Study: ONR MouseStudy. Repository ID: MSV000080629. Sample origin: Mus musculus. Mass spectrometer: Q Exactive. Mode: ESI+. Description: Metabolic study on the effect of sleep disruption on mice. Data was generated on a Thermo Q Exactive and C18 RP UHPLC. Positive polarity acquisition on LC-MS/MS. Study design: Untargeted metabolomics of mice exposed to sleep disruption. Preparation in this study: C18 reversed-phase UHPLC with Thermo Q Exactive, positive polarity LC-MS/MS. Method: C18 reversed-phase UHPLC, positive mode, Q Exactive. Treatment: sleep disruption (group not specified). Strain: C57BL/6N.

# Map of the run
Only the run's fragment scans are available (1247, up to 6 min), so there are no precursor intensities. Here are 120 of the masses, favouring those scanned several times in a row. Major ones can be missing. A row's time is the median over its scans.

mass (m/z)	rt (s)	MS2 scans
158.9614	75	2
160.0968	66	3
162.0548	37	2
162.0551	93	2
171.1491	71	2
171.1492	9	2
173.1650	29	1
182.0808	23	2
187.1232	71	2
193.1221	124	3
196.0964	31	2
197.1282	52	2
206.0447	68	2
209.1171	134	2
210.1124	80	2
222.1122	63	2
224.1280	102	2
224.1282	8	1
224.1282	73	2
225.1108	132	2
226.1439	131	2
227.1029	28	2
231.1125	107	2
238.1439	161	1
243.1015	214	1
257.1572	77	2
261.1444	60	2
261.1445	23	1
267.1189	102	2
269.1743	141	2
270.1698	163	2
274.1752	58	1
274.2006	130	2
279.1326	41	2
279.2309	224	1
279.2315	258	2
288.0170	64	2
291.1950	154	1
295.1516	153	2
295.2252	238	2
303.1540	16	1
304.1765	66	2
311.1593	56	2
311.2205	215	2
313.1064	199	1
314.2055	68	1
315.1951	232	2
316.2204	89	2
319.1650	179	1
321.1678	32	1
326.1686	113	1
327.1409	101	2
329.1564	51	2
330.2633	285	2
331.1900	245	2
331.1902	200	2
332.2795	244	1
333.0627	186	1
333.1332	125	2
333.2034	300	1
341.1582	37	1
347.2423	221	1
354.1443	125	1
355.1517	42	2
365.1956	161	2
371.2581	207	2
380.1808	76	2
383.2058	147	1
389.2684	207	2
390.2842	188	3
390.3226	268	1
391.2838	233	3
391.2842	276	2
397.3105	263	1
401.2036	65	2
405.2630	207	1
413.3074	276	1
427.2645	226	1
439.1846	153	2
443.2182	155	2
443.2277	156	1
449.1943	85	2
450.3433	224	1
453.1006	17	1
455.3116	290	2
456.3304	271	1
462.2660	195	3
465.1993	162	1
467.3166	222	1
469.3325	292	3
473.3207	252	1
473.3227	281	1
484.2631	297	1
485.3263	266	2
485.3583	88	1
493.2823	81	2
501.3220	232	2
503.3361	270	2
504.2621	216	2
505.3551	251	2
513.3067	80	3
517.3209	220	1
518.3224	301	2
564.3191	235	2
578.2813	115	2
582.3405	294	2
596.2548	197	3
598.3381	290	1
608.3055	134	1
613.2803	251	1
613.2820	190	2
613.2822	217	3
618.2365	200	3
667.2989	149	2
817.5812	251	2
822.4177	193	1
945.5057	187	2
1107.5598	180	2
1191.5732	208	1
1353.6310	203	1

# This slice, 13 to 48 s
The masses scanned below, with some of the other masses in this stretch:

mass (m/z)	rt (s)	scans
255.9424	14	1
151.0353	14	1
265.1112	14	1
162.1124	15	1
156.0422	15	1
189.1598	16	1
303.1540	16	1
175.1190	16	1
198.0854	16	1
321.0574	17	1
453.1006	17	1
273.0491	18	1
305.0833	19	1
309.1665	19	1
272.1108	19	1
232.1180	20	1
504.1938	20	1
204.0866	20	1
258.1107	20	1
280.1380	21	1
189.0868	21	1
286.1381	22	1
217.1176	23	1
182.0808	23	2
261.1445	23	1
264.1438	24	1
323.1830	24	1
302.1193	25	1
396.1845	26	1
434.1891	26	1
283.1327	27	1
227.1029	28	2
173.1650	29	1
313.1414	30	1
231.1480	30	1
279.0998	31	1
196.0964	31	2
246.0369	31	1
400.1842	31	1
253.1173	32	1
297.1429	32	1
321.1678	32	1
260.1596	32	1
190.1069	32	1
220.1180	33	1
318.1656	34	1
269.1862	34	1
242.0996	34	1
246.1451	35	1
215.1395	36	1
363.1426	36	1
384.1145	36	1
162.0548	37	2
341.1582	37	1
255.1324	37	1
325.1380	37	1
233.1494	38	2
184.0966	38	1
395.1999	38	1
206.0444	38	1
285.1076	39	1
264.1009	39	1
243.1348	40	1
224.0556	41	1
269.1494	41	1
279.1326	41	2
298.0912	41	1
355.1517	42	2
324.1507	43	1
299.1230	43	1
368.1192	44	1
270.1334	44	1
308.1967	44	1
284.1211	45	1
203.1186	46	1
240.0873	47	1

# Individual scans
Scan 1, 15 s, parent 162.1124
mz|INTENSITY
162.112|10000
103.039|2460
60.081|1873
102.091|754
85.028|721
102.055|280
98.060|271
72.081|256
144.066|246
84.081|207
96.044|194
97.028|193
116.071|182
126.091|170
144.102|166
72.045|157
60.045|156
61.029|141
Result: The ion is C7H16NO3+.
Peak assignments: 60.045: C2H6NO+; 60.081: C3H10N+; 61.029: C2H5O2+; 72.045: C3H6NO+ (C4H10O2 lost); 72.081: C4H10N+ (C3H6O3 lost); 84.081: C5H10N+ (C2H6O3 lost); 85.028: C4H5O2+; 96.044: C5H6NO+; 98.060: C5H8NO+; 102.055: C4H8NO2+ (C3H8O lost); 102.091: C5H12NO+ (C2H4O2 lost); 103.039: C4H7O3+ (C3H9N lost); 116.071: C5H10NO2+ (C2H6O lost); 126.091: C7H12NO+ (2 H2O lost); 144.102: C7H14NO2+ (H2O lost); 162.112: precursor

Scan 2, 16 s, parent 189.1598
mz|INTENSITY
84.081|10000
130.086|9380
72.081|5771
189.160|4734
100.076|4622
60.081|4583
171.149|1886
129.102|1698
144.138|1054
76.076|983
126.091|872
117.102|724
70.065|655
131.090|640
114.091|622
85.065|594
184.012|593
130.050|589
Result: The ion is C9H21N2O2+.
Peak assignments: 60.081: C3H10N+; 70.065: C4H8N+; 72.081: C4H10N+; 76.076: C3H10NO+; 84.081: C5H10N+; 85.065: C5H9O+; 100.076: C5H10NO+ (C4H11NO lost); 114.091: C6H12NO+ (C3H9NO lost); 117.102: C5H13N2O+ (C4H8O lost); 126.091: C7H12NO+; 129.102: C6H13N2O+ (C3H8O lost); 130.086: C6H12NO2+ (C3H9N lost); 144.138: C8H18NO+ (CH3NO lost); 171.149: C9H19N2O+ (H2O lost); 189.160: precursor

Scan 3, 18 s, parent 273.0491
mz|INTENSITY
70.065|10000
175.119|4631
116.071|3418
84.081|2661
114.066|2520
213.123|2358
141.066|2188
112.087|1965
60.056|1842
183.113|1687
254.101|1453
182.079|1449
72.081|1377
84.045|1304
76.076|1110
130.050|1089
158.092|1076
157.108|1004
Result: Low-mass fragments fit 130.050 C5H8NO3+, 116.071 C5H10NO2+, 84.045 C4H6NO+, 76.076 C3H10NO+, 72.081 C4H10N+, 70.065 C4H8N+. Formula: undetermined. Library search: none.

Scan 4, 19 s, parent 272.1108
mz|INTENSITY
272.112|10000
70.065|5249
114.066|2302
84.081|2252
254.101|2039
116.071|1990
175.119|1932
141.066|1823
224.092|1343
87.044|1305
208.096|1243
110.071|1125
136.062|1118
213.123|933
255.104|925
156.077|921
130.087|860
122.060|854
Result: The ion is C10H19NNaO6+. This ion alone may not settle the call.
Peak assignments: 70.065: C4H8N+; 84.081: C5H10N+; 87.044: C4H7O2+; 116.071: C5H10NO2+; 122.060: C7H8NO+; 130.087: C6H12NO2+; 254.101: C10H17NNaO5+ (H2O lost); 272.112: precursor

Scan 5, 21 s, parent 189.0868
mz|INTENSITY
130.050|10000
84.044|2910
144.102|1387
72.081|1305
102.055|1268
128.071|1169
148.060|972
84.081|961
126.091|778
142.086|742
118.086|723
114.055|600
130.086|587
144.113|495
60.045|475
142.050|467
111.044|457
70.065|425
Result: [M+H]+ of C7H12N2O4; best candidate, uncertain: Aceglutamide, CC(=O)NC(CCC(N)=O)C(=O)O. This spectrum alone may not be enough to confirm it.
Possible structures for C7H12N2O4 [M+H]+ (probability): Aceglutamide, CC(=O)NC(CCC(N)=O)C(=O)O 0.54; not listed 0.46
Peak assignments: 60.045: C2H6NO+; 70.065: C4H8N+; 72.081: C4H10N+; 84.044: C4H6NO+; 84.081: C5H10N+; 102.055: C4H8NO2+ (C3H5NO2 lost); 111.044: C6H7O2+ (CH6N2O2 lost); 114.055: C5H8NO2+ (C2H5NO2 lost); 118.086: C5H12NO2+ (C2HNO2 lost); 128.071: C6H10NO2+ (CH3NO2 lost); 130.050: C5H8NO3+ (C2H5NO lost); 130.086: C6H12NO2+ (CHNO2 lost); 142.050: C6H8NO3+ (CH5NO lost); 148.060: C5H10NO4+ (C2H3N lost)

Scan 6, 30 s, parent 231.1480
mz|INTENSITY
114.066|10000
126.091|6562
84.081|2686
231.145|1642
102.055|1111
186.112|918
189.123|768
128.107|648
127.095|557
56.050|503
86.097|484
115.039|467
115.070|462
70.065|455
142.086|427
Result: Low-mass fragments fit 84.081 C5H10N+, 56.050 C3H6N+. Formula: undetermined. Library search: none.

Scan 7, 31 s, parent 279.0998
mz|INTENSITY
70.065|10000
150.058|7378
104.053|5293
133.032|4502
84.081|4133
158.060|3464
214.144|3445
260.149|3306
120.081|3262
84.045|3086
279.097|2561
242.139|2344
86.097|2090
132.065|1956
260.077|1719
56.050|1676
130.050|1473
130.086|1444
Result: [M+H]+ of C10H18N2O5S; probably gamma-Glutamylmethionine, CSCCC(NC(=O)CCC(N)C(=O)O)C(=O)O or a near isomer. Class: Carboxylic acids and derivatives.
Possible structures for C10H18N2O5S [M+H]+ (probability): gamma-Glutamylmethionine, CSCCC(NC(=O)CCC(N)C(=O)O)C(=O)O 0.46; not listed 0.54
Peak assignments: 56.050: C3H6N+; 70.065: C4H8N+; 84.045: C4H6NO+; 84.081: C5H10N+; 86.097: C5H12N+; 104.053: C4H10NS+; 120.081: C8H10N+; 130.050: C5H8NO3+; 130.086: C6H12NO2+; 132.065: C5H10NO3+; 133.032: C5H9O2S+; 150.058: C5H12NO2S+

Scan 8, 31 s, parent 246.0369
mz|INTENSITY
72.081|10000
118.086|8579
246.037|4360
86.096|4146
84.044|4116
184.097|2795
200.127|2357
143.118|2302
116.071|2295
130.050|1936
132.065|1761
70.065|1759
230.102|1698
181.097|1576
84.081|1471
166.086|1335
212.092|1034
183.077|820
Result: The ion is C10H9NNaO5+. This ion alone may not settle the call. Much of the strong signal is not assigned to this ion.

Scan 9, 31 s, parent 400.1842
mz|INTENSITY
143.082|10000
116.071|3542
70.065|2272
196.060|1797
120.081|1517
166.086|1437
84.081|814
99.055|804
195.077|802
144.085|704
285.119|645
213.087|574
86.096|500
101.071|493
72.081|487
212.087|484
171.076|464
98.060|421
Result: Low-mass fragments fit 143.082 C6H11N2O2+, 120.081 C8H10N+, 116.071 C5H10NO2+, 99.055 C4H7N2O+, 84.081 C5H10N+, 70.065 C4H8N+. Candidate ion formulas, none certain: C16H26N5O7+ 0.13. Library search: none.

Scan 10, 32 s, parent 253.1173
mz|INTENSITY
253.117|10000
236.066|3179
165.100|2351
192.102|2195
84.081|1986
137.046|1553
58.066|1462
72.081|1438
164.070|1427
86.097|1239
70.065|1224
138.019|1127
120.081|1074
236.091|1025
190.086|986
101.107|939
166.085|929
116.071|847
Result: C12H17N2O4+; most likely C12H16N2O4 as [M+H]+. No structure assigned. A better scan would help confirm this.
Peak assignments: 58.066: C3H8N+; 70.065: C4H8N+; 72.081: C4H10N+; 84.081: C5H10N+; 86.097: C5H12N+; 101.107: C5H13N2+; 116.071: C5H10NO2+; 120.081: C8H10N+; 138.019: C6H4NO3+; 164.070: C9H10NO2+ (C3H7NO2 lost); 190.086: C11H12NO2+ (CH5NO2 lost); 192.102: C11H14NO2+ (CH3NO2 lost); 236.091: C12H14NO4+ (NH3 lost); 253.117: precursor

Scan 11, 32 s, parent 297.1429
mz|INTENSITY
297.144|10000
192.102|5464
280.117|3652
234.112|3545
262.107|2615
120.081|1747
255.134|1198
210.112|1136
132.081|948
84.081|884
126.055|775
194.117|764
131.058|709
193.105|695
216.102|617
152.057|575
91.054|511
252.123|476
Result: C14H21N2O5+; most likely C14H20N2O5 as [M+H]+. No structure assigned. Class: Carboxylic acids and derivatives. A better scan would help confirm this.
Possible structures for C14H20N2O5 [M+H]+ (probability): CC(=O)NC(CCCCn1cc(O)c(=O)cc1C)C(=O)O (in silico) 0.06; CC(=O)NC(CCCCn1ccc(=O)c(O)c1C)C(=O)O (in silico) 0.04; CC(=O)NC(CCCCNCC(=O)c1ccco1)C(=O)O (in silico) 0.03; not listed 0.87
Peak assignments: 84.081: C5H10N+; 91.054: C7H7+; 120.081: C8H10N+; 126.055: C6H8NO2+; 132.081: C9H10N+; 192.102: C11H14NO2+; 194.117: C11H16NO2+; 210.112: C11H16NO3+ (C3H5NO2 lost); 216.102: C13H14NO2+; 234.112: C13H16NO3+ (CH5NO2 lost); 252.123: C13H18NO4+ (CH3NO lost); 255.134: C12H19N2O4+ (C2H2O lost); 262.107: C14H16NO4+ (H2O + NH3 lost); 280.117: C14H18NO5+ (NH3 lost); 297.144: precursor

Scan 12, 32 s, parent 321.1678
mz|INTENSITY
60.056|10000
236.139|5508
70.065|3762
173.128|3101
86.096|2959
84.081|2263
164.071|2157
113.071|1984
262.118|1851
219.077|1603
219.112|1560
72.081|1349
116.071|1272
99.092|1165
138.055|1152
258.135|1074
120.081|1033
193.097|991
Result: Low-mass fragments fit 120.081 C8H10N+, 116.071 C5H10NO2+, 113.071 C5H9N2O+, 99.092 C5H11N2+, 86.096 C5H12N+, 84.081 C5H10N+, 72.081 C4H10N+, 70.065 C4H8N+. Formula: undetermined. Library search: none.

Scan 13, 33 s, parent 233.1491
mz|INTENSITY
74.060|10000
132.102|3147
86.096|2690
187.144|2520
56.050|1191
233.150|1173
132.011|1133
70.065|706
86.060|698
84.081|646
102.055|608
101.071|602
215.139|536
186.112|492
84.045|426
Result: C10H21N2O4+; most likely C10H20N2O4 as [M+H]+. No structure assigned.
Peak assignments: 56.050: C3H6N+; 70.065: C4H8N+; 74.060: C3H8NO+; 84.045: C4H6NO+; 84.081: C5H10N+; 86.060: C4H8NO+; 86.096: C5H12N+; 101.071: C4H9N2O+; 102.055: C4H8NO2+; 132.102: C6H14NO2+; 186.112: C9H16NO3+ (CH5NO lost); 187.144: C9H19N2O2+ (CH2O2 lost); 215.139: C10H19N2O3+ (H2O lost); 233.150: precursor

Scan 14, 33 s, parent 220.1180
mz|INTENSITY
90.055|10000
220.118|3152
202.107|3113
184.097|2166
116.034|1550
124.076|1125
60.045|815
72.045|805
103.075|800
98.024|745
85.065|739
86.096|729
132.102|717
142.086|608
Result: [M+H]+ of pantothenic acid (C9H17NO5); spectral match. C(=O)(NCCC(=O)O)C(O)C(C)(C)CO.
Peak assignments: 72.045: C3H6NO+; 85.065: C5H9O+; 86.096: C5H12N+; 90.055: C3H8NO2+; 98.024: C4H4NO2+; 103.075: C5H11O2+ from *C(O)C(C)(C)CO; 116.034: C4H6NO3+ from *C(=O)NCCC(=O)O; 124.076: C7H10NO+; 142.086: C7H12NO2+ (C2H6O3 lost); 184.097: C9H14NO3+ (2 H2O lost); 202.107: C9H16NO4+ (H2O lost); 220.118: precursor

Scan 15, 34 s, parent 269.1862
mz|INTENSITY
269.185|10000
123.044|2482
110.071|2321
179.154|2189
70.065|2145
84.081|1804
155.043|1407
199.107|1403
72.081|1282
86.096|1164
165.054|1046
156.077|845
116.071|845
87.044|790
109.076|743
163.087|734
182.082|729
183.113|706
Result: Tentative composition C14H25N2O3+. This ion alone may not settle the call.
Peak assignments: 70.065: C4H8N+; 72.081: C4H10N+; 84.081: C5H10N+; 86.096: C5H12N+; 87.044: C4H7O2+; 109.076: C6H9N2+; 116.071: C5H10NO2+; 123.044: C7H7O2+; 179.154: C11H19N2+ (C3H6O3 lost); 182.082: C9H12NO3+ (C5H13N lost); 183.113: C9H15N2O2+ (C5H10O lost); 199.107: C9H15N2O3+ (C5H10 lost); 269.185: precursor

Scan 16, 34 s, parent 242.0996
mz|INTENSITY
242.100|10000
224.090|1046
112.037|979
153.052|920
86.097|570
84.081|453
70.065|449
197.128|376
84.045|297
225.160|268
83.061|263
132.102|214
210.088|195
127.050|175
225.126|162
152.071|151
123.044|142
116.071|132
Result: Elutes with scan 14, and together they fit one molecule, C9H17NO5, as [M+H]+ there and [M+Na]+ here. [M+Na]+ of C9H17NO5, probably pantothenic acid, CC(C)(CO)C(O)C(=O)NCCC(=O)O. A better scan would help confirm this.
Possible structures for C9H17NO5 [M+Na]+ (probability): pantothenic acid, CC(C)(CO)C(O)C(=O)NCCC(=O)O 0.74; not listed 0.26
Peak assignments: 70.065: C4H8N+; 84.045: C4H6NO+; 84.081: C5H10N+; 86.097: C5H12N+; 112.037: C3H7NNaO2+; 116.071: C5H10NO2+; 123.044: C7H7O2+; 132.102: C6H14NO2+; 152.071: C8H10NO2+; 153.052: C6H10NaO3+ (C3H7NO2 lost); 224.090: C9H15NNaO4+ (H2O lost); 242.100: precursor

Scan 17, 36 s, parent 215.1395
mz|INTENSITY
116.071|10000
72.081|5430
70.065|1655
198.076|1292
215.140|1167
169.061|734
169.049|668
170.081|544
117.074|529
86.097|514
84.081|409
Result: Comes out with scan 13, and the two masses fit one molecule, C10H20N2O4, as [M+H]+ there and [M+H-H2O]+ here. Without that clue: Neutral formula C10H18N2O3 ([M+H]+); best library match Valylproline, SMILES CC(C)C(N)C(=O)N1CCCC1C(=O)O. Regioisomers cannot be ruled out by MS2.
Peak assignments: 70.065: C4H8N+ pyrrolinium (proline/pyrrolidine immonium); 72.081: C4H10N+ valine immonium; 84.081: C5H10N+; 86.097: C5H12N+; 116.071: C5H10NO2+ from *N1CCCC1C(=O)O; 170.081: C8H12NO3+ (C2H7N lost); 215.140: precursor

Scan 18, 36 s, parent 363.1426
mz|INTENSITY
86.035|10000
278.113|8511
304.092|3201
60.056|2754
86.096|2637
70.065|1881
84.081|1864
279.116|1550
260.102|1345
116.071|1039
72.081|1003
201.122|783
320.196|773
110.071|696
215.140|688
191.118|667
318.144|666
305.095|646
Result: Low-mass fragments fit 116.071 C5H10NO2+, 86.096 C5H12N+, 84.081 C5H10N+, 72.081 C4H10N+, 70.065 C4H8N+. Formula: undetermined. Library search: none.

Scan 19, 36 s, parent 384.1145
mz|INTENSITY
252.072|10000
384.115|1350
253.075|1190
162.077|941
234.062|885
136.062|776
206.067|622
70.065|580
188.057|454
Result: Neutral formula C14H17N5O8 ([M+H]+); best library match S-N6-succinyladenosine, SMILES O=C(O)CC(Nc1ncnc2c1ncn2C1OC(CO)C(O)C1O)C(=O)O. A positional isomer or stereoisomer could give the same spectrum.
Peak assignments: 136.062: C5H6N5+ protonated adenine; 162.077: C7H8N5+; 188.057: C8H6N5O+; 252.072: C9H10N5O4+ from *n1cnc2c(NC(CC(=O)O)C(=O)O)ncnc21; 384.115: precursor

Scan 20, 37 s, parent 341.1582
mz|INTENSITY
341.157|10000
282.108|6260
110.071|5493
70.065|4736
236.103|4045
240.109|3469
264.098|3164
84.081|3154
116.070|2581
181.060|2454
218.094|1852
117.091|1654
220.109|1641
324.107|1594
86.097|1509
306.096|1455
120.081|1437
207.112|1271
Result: Low-mass fragments fit 120.081 C8H10N+, 116.070 C5H10NO2+, 86.097 C5H12N+, 84.081 C5H10N+, 70.065 C4H8N+. Formula: undetermined. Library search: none.

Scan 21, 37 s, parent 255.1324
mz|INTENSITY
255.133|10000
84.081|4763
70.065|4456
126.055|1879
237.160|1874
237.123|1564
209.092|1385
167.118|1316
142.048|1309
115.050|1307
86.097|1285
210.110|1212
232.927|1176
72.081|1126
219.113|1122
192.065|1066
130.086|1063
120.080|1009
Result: Comes out with scan 13, and the two masses fit one molecule, C10H20N2O4, as [M+H]+ there and [M+Na]+ here. That would make the ion C10H20N2NaO4+.
Peak assignments: 70.065: C4H8N+; 72.081: C4H10N+; 84.081: C5H10N+; 86.097: C5H12N+; 115.050: C4H7N2O2+; 120.080: C8H10N+; 126.055: C6H8NO2+; 130.086: C6H12NO2+; 142.048: C4H9NNaO3+; 167.118: C9H15N2O+; 210.110: C9H17NNaO3+ (CH3NO lost); 255.133: precursor

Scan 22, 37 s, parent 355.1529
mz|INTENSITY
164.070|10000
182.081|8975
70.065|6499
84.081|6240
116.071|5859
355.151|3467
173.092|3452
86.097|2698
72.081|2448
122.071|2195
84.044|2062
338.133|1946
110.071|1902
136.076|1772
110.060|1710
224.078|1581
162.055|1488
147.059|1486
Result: Low-mass fragments fit 173.092 C7H13N2O3+, 122.071 C6H8N3+, 116.071 C5H10NO2+, 86.097 C5H12N+, 84.081 C5H10N+, 84.044 C4H6NO+, 72.081 C4H10N+, 70.065 C4H8N+. Candidate ion formulas, none certain: C15H24N4O4P+ 0.09. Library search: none.

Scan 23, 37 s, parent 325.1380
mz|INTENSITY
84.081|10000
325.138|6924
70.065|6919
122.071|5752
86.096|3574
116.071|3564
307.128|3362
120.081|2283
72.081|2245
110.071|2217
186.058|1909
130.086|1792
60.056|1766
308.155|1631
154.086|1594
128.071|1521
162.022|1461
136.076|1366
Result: C15H21N2O6+; most likely C15H20N2O6 as [M+H]+. No structure assigned. A better scan would help confirm this.
Peak assignments: 70.065: C4H8N+; 72.081: C4H10N+; 84.081: C5H10N+; 86.096: C5H12N+; 116.071: C5H10NO2+; 120.081: C8H10N+; 128.071: C6H10NO2+; 130.086: C6H12NO2+; 136.076: C8H10NO+; 154.086: C8H12NO2+; 307.128: C15H19N2O5+ (H2O lost); 325.138: precursor

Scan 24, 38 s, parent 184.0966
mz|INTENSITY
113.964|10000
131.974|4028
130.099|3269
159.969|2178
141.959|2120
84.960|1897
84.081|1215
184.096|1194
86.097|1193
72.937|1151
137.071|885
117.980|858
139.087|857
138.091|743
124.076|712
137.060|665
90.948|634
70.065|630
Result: The ion is C9H14NO3+. Much of the strong signal is not assigned to this ion.

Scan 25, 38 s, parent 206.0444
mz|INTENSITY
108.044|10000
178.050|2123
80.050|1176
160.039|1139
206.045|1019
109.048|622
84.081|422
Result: The ion is C10H8NO4+.
Peak assignments: 108.044: C6H6NO+ (C4H2O3 lost); 160.039: C9H6NO2+ (CH2O2 lost); 178.050: C9H8NO3+ (CO lost); 206.045: precursor

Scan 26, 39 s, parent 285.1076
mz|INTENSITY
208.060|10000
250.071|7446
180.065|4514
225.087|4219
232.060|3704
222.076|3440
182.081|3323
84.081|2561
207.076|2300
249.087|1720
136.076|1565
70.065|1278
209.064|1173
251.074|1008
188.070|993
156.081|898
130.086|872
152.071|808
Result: The ion is C12H17N2O6+.
Peak assignments: 70.065: C4H8N+; 84.081: C5H10N+; 130.086: C6H12NO2+; 136.076: C8H10NO+; 152.071: C8H10NO2+; 156.081: C11H10N+; 180.065: C9H10NO3+; 182.081: C9H12NO3+; 188.070: C11H10NO2+; 207.076: C10H11N2O3+ (C2H6O3 lost); 208.060: C10H10NO4+ (C2H7NO2 lost); 222.076: C11H12NO4+ (CH5NO2 lost); 225.087: C10H13N2O4+ (C2H4O2 lost); 232.060: C12H10NO4+ (2 H2O + NH3 lost); 249.087: C12H13N2O4+ (2 H2O lost); 250.071: C12H12NO5+ (H2O + NH3 lost)

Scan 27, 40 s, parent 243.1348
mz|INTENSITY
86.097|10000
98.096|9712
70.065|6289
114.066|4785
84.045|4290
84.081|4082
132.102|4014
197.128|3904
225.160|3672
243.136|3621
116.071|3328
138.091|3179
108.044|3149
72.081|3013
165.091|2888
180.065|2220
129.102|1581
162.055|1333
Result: The ion is C11H19N2O4+.
Peak assignments: 70.065: C4H8N+; 72.081: C4H10N+; 84.045: C4H6NO+; 84.081: C5H10N+; 86.097: C5H12N+; 98.096: C6H12N+; 108.044: C6H6NO+; 116.071: C5H10NO2+; 129.102: C6H13N2O+; 132.102: C6H14NO2+; 138.091: C8H12NO+; 162.055: C9H8NO2+; 165.091: C10H13O2+ (CH6N2O2 lost); 180.065: C9H10NO3+; 197.128: C10H17N2O2+ (CH2O2 lost); 243.136: precursor

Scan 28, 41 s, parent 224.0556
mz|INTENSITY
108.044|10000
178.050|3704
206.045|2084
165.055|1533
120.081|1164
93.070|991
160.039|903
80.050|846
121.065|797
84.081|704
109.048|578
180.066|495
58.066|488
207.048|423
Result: The ion is C10H10NO5+.
Possible structures for C10H9NO5 [M+H]+ (probability): O=Cc1ccc2n1C(CC(=O)O)C(=O)OC2 (in silico) 0.10; O=C1C=CC(=NC(CC(=O)O)C(=O)O)C=C1 (in silico) 0.03; not listed 0.87
Peak assignments: 80.050: C5H6N+; 93.070: C7H9+; 108.044: C6H6NO+; 121.065: C8H9O+; 160.039: C9H6NO2+ (CH2O2 + H2O lost); 165.055: C9H9O3+ (CHNO2 lost); 178.050: C9H8NO3+ (CH2O2 lost); 180.066: C9H10NO3+ (CO2 lost); 206.045: C10H8NO4+ (H2O lost)

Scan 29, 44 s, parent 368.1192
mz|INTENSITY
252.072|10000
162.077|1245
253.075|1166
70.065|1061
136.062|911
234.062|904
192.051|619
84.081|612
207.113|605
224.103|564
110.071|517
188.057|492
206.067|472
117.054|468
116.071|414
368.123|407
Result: C14H18N5O7+; most likely C14H17N5O7 as [M+H]+. No structure assigned.
Possible structures for C14H17N5O7 [M+H]+ (probability): O=C(O)CC(Nc1ncnc2c1ncn2C1CC(O)C(CO)O1)C(=O)O (in silico) 0.21; not listed 0.79
Peak assignments: 70.065: C4H8N+; 84.081: C5H10N+; 110.071: C5H8N3+; 116.071: C5H10NO2+; 117.054: C5H9O3+; 136.062: C5H6N5+; 162.077: C7H8N5+; 188.057: C8H6N5O+; 206.067: C8H8N5O2+; 207.113: C11H15N2O2+; 224.103: C10H14N3O3+; 252.072: C9H10N5O4+; 368.123: precursor

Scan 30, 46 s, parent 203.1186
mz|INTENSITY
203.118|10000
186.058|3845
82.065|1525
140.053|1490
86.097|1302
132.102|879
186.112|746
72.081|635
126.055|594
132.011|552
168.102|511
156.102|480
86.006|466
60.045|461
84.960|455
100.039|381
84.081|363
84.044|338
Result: Low-mass fragments fit 84.081 C5H10N+, 84.044 C4H6NO+, 82.065 C5H8N+. Formula: undetermined. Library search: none.

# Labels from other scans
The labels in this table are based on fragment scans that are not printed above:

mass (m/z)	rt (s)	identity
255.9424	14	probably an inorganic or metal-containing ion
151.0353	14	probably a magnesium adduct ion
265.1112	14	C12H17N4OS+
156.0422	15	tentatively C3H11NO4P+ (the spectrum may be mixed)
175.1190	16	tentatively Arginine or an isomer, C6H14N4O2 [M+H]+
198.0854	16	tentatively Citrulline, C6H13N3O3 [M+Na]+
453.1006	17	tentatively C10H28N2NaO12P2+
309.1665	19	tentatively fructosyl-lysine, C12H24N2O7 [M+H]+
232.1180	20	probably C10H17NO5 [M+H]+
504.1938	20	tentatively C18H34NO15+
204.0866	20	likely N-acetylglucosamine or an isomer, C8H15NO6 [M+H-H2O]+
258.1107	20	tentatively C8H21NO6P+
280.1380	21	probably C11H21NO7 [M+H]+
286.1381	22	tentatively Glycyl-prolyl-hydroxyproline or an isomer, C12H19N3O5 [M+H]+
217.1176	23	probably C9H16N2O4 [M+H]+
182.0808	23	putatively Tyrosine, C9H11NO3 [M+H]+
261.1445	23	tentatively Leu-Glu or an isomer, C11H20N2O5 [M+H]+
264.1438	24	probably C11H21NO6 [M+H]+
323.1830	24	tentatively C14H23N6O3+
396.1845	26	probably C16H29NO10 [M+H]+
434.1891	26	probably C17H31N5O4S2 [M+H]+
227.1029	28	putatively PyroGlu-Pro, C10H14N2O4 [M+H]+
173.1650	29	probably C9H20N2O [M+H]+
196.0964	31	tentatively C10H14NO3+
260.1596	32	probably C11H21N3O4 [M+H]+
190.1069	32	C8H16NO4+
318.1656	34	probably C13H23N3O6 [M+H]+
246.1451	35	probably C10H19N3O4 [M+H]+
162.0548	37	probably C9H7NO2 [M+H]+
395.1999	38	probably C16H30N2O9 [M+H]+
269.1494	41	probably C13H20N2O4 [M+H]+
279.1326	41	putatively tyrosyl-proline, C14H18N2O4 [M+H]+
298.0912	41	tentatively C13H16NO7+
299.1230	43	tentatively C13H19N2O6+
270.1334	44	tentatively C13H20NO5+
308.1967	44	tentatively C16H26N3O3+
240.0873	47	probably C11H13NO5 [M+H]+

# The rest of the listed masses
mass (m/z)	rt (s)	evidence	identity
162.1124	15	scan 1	C7H16NO3+
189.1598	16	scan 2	C9H21N2O2+
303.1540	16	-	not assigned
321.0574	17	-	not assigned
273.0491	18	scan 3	not assigned
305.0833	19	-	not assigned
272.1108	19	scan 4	probably C10H19NNaO6+
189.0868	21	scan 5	tentatively Aceglutamide, C7H12N2O4 [M+H]+
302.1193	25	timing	probably [M+Na]+ of the molecule that gives 280.1380 (C11H21NO7)
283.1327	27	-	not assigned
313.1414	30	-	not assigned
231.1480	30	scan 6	not assigned
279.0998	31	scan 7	likely gamma-Glutamylmethionine or an isomer, C10H18N2O5S [M+H]+
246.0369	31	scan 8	probably C10H9NNaO5+ (the spectrum may be mixed)
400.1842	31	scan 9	not assigned
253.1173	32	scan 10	probably C12H16N2O4 [M+H]+
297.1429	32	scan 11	probably C14H20N2O5 [M+H]+
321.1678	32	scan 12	not assigned
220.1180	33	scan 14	putatively pantothenic acid, C9H17NO5 [M+H]+
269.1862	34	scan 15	tentatively C14H25N2O3+
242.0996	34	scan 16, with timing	probably [M+Na]+ of the molecule that gives 220.1180 (putatively pantothenic acid)
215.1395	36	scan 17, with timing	putatively Valylproline, C10H18N2O3 [M+H]+, though it may just be [M+H-H2O]+ of the molecule that gives 233.1494 (C10H20N2O4)
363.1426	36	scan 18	not assigned
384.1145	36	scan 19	putatively S-N6-succinyladenosine, C14H17N5O8 [M+H]+
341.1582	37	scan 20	not assigned
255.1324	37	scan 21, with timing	probably [M+Na]+ of the molecule that gives 233.1494 (C10H20N2O4)
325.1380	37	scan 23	probably C15H20N2O6 [M+H]+
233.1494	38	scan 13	probably C10H20N2O4 [M+H]+
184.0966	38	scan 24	probably C9H14NO3+ (the spectrum may be mixed)
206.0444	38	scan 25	C10H8NO4+
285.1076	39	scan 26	C12H17N2O6+
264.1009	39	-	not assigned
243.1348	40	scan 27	C11H19N2O4+
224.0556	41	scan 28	C10H10NO5+
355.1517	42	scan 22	not assigned
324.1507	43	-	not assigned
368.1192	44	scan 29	probably C14H17N5O7 [M+H]+
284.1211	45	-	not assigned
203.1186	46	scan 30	not assigned

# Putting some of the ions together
- At 21 s, 2 masses probably come from one molecule, C11H21NO7: 280.1380 [M+H]+ and 302.1193 [M+Na]+.
- At 33 s, 2 masses probably come from one molecule, putatively pantothenic acid (C9H17NO5): 220.1180 [M+H]+ and 242.0996 [M+Na]+.
- At 38 s, 2 masses probably come from one molecule, C10H20N2O4: 233.1494 [M+H]+ and 255.1324 [M+Na]+.